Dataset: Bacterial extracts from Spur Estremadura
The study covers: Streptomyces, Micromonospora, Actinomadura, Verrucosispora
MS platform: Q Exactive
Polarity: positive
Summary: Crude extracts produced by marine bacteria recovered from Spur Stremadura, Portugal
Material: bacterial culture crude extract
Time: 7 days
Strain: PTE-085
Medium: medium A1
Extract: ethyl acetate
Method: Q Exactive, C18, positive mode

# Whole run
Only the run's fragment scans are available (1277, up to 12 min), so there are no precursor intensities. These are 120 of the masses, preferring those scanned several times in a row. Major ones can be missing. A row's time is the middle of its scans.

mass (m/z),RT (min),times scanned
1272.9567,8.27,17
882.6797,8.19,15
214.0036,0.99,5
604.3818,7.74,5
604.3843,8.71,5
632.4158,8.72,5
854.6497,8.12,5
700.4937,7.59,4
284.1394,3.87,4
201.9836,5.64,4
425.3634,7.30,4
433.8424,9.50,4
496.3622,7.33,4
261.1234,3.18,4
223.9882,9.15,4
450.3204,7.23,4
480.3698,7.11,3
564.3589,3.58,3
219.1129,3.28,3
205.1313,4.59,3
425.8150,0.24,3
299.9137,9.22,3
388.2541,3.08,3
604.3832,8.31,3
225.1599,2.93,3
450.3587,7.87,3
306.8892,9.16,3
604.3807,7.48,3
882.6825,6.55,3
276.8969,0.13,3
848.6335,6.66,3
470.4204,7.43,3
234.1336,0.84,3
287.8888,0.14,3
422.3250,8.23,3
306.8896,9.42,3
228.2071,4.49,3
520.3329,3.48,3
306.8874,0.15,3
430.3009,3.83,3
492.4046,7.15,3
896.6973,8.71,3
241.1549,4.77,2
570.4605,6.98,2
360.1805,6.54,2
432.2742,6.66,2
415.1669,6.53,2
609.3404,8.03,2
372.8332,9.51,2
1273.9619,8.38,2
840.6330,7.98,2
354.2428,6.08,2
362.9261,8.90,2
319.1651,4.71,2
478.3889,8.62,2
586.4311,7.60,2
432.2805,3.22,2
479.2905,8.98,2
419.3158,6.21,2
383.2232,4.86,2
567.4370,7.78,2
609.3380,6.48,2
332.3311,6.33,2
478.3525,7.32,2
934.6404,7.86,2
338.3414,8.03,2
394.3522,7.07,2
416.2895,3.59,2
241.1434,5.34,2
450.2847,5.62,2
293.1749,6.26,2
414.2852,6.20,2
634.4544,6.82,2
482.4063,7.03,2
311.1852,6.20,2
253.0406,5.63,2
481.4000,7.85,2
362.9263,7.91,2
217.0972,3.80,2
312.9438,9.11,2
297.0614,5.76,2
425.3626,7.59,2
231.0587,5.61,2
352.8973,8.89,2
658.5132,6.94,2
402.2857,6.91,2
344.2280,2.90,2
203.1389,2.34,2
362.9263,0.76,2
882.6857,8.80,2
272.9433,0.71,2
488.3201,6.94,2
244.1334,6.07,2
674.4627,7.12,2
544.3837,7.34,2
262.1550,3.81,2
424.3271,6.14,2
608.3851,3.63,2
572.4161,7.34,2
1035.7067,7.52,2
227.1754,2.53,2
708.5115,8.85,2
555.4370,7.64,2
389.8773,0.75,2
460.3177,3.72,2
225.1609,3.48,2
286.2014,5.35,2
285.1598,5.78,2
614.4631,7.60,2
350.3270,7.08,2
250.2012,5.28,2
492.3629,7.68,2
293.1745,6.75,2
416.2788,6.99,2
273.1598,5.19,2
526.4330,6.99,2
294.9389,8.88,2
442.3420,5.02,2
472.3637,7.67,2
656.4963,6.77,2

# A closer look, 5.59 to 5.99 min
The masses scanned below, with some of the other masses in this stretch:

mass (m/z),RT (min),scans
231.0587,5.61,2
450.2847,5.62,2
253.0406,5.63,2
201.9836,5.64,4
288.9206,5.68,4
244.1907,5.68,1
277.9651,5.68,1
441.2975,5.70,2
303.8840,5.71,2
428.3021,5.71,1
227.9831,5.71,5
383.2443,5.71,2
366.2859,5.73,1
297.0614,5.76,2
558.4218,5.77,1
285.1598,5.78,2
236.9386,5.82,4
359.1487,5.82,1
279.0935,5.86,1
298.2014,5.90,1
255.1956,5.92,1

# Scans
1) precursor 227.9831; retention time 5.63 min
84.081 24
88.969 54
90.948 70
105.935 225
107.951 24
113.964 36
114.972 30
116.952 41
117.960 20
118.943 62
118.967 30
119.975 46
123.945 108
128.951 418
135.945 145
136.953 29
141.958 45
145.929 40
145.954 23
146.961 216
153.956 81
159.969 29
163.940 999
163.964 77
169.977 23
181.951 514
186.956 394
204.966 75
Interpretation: Likely inorganic or metal-containing ion. (p = 0.80)

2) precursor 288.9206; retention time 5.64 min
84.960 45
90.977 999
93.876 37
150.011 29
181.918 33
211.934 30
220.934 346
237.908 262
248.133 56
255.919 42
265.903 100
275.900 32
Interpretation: Likely inorganic or metal-containing ion. (p = 0.80)

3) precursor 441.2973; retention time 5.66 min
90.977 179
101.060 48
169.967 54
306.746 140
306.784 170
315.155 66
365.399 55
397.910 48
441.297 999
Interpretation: Tentative composition C26H42NaO4+. This scan alone may not settle the call.

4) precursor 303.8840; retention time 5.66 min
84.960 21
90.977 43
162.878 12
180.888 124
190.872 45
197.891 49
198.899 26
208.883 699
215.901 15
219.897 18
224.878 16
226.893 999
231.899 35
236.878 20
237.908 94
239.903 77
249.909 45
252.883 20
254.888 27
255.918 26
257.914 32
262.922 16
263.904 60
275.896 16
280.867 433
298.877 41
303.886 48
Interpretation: Likely inorganic or metal-containing ion. (p = 0.80)

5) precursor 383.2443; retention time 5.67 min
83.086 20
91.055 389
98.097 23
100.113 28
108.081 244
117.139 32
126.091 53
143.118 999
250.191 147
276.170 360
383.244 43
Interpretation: [M+H]+ of C22H30N4O2, probably 1-benzyl-3-[6-(benzylcarbamoylamino)hexyl]urea, O=C(NCCCCCCNC(=O)NCc1ccccc1)NCc1ccccc1. (p = 0.74).
Candidates for C22H30N4O2 [M+H]+, with the chance of each:
1-benzyl-3-[6-(benzylcarbamoylamino)hexyl]urea, O=C(NCCCCCCNC(=O)NCc1ccccc1)NCc1ccccc1: 74%
none of these: 26%
Peaks:
383.244 = precursor
276.170 = C15H22N3O2+
250.191 = C14H24N3O+
143.118 = C7H15N2O+
126.091 = C7H12NO+
108.081 = C7H10N+
91.055 = C7H7+ benzyl/tropylium

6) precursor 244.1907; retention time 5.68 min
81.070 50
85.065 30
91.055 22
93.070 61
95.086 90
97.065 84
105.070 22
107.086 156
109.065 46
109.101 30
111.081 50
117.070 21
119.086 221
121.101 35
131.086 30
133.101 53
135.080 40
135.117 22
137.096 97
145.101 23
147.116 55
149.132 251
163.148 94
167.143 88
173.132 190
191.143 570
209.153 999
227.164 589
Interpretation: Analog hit: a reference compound | CCCCCCC(O)CC=CC(=O)O | [M+CH3CN+H]+ | delta +2.0157 | +H2. Formula C11H22O3, [M+CH3CN+H]+. The formula is firmer than the structure.
Peaks:
227.164 = C13H23O3+
209.153 = C13H21O2+
191.143 = C13H19O+
173.132 = C13H17+
167.143 = C11H19O+
163.148 = C12H19+
149.132 = C11H17+
147.116 = C11H15+
145.101 = C11H13+
135.117 = C10H15+
133.101 = C10H13+
121.101 = C9H13+
119.086 = C9H11+
117.070 = C9H9+
111.081 = C7H11O+
109.101 = C8H13+
109.065 = C7H9O+
107.086 = C8H11+
105.070 = C8H9+
97.065 = C6H9O+
95.086 = C7H11+
93.070 = C7H9+
91.055 = C7H7+
85.065 = C5H9O+
81.070 = C6H9+

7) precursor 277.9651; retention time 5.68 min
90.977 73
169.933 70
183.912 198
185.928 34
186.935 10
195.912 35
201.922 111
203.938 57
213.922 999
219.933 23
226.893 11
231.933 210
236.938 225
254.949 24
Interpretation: Likely inorganic or metal-containing ion. (p = 0.80)

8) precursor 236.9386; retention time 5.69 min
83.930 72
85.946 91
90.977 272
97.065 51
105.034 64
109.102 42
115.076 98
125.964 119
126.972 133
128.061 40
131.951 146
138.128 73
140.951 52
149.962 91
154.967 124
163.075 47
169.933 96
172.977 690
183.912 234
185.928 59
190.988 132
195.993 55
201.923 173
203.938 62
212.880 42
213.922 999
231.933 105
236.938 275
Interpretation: Likely inorganic or metal-containing ion. (p = 0.80)

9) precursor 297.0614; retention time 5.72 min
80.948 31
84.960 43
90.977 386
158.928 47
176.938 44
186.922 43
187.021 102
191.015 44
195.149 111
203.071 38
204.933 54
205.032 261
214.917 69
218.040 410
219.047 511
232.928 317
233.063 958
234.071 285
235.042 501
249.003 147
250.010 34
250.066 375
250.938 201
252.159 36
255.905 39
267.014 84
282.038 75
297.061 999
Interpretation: Tentative composition C14H17O3S2+. (p = 0.67).
Peaks:
297.061 = precursor
267.014 = C12H11O3S2+
250.066 = C13H14O3S+•
249.003 = C12H9O2S2+
235.042 = C12H11O3S+
234.071 = C13H14O2S+•
233.063 = C13H13O2S+
219.047 = C12H11O2S+
218.040 = C12H10O2S+•
205.032 = C11H9O2S+
191.015 = C10H7O2S+
187.021 = C11H7OS+

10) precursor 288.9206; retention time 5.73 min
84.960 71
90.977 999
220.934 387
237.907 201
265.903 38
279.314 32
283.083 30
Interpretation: Likely inorganic or metal-containing ion. (p = 0.80)

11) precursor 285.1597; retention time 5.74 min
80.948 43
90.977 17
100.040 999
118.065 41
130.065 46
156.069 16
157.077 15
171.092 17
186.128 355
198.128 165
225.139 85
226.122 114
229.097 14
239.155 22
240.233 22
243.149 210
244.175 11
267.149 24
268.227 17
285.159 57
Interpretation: Ion C17H21N2O2+, likely [M+H]+ of C17H20N2O2; structure open. (p = 0.89).
Peaks:
285.159 = precursor
243.149 = C15H19N2O+
226.122 = C15H16NO+
225.139 = C15H17N2+
198.128 = C14H16N+
186.128 = C13H16N+
130.065 = C9H8N+
118.065 = C8H8N+
100.040 = C4H6NO2+

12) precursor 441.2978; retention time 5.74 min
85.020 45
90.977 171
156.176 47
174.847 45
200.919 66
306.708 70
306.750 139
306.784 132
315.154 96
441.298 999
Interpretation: Tentative composition C26H42NaO4+. This scan alone may not settle the call.

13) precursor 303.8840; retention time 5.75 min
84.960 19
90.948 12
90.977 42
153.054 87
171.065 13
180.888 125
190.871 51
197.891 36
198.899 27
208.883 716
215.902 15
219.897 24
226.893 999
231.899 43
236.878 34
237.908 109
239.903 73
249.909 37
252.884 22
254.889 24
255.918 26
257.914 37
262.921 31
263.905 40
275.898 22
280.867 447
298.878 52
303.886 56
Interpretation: Likely inorganic or metal-containing ion. (p = 0.80)

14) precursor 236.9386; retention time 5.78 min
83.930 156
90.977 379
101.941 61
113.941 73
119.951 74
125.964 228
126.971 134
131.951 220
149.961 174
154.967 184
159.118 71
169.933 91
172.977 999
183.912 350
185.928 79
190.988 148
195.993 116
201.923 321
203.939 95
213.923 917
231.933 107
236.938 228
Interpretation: Likely inorganic or metal-containing ion. (p = 0.80)

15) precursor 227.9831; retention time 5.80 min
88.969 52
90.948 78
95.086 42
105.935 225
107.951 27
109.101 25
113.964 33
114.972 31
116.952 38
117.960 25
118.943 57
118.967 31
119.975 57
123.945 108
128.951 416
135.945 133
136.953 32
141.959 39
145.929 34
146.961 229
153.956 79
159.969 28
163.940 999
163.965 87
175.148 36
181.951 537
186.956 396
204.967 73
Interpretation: Likely inorganic or metal-containing ion. (p = 0.80)

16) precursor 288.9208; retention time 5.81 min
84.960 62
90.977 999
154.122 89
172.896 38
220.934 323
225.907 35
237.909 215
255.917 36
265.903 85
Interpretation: Likely inorganic or metal-containing ion. (p = 0.80)

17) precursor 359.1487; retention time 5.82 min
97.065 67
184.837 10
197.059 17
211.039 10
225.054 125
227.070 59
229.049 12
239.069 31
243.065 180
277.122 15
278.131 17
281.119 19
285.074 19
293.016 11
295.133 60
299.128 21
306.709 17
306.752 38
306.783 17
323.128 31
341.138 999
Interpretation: Ion C20H23O6+, likely [M+H]+ of C20H22O6; structure open. (p = 0.97).
Peaks:
341.138 = C20H21O5+
295.133 = C19H19O3+
243.065 = C14H11O4+
227.070 = C14H11O3+
225.054 = C14H9O3+
97.065 = C6H9O+

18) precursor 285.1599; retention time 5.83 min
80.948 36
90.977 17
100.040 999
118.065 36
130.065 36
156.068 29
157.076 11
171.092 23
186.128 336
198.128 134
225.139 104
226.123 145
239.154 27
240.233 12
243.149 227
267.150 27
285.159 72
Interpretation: Ion C17H21N2O2+, likely [M+H]+ of C17H20N2O2; structure open. (p = 0.89).
Peaks:
285.159 = precursor
243.149 = C15H19N2O+
226.123 = C15H16NO+
225.139 = C15H17N2+
198.128 = C14H16N+
186.128 = C13H16N+
100.040 = C4H6NO2+

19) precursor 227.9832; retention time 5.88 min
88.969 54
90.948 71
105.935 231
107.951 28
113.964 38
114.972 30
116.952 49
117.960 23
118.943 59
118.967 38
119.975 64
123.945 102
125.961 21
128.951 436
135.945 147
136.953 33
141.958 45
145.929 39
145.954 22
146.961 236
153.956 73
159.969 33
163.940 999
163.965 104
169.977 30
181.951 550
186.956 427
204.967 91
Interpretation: Likely inorganic or metal-containing ion. (p = 0.80)

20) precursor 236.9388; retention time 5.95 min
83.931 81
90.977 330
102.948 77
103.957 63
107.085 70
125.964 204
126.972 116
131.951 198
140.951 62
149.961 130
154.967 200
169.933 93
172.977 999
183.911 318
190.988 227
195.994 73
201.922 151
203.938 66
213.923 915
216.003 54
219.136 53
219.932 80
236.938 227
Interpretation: Likely inorganic or metal-containing ion. (p = 0.80)

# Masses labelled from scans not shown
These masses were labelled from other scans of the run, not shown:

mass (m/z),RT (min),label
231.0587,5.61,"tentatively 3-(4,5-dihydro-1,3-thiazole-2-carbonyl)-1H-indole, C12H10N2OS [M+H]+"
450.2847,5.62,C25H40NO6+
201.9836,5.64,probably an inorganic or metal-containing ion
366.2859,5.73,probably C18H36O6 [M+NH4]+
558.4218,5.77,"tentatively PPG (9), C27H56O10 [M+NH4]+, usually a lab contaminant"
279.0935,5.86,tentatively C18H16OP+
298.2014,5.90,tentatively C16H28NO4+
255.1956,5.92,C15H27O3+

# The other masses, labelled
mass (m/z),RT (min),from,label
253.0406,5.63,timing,probably [M+Na]+ of the molecule that gives 231.0587 (C12H10N2OS)
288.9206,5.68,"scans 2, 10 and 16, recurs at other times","probably an inorganic or metal-containing ion (perhaps background, or a peak's tail)"
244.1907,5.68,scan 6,probably C11H22O3 [M+CH3CN+H]+
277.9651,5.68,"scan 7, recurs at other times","probably an inorganic or metal-containing ion (perhaps background, or a peak's tail)"
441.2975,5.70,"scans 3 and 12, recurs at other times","tentatively C26H42NaO4+ (perhaps background, or a peak's tail)"
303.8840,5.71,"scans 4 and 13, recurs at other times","probably an inorganic or metal-containing ion (perhaps background, or a peak's tail)"
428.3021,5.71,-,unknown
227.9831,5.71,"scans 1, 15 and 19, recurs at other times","probably an inorganic or metal-containing ion (perhaps background, or a peak's tail)"
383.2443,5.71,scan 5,"likely 1-benzyl-3-[6-(benzylcarbamoylamino)hexyl]urea, C22H30N4O2 [M+H]+, usually a lab contaminant"
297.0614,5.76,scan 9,tentatively C14H17O3S2+
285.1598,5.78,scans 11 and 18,probably C17H20N2O2 [M+H]+
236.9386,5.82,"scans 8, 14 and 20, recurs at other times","probably an inorganic or metal-containing ion (perhaps background, or a peak's tail)"
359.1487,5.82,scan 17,probably C20H22O6 [M+H]+

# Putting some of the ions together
- At 5.61 min, 2 masses probably come from one molecule, tentatively 3-(4,5-dihydro-1,3-thiazole-2-carbonyl)-1H-indole (C12H10N2OS): 231.0587 [M+H]+ and 253.0406 [M+Na]+.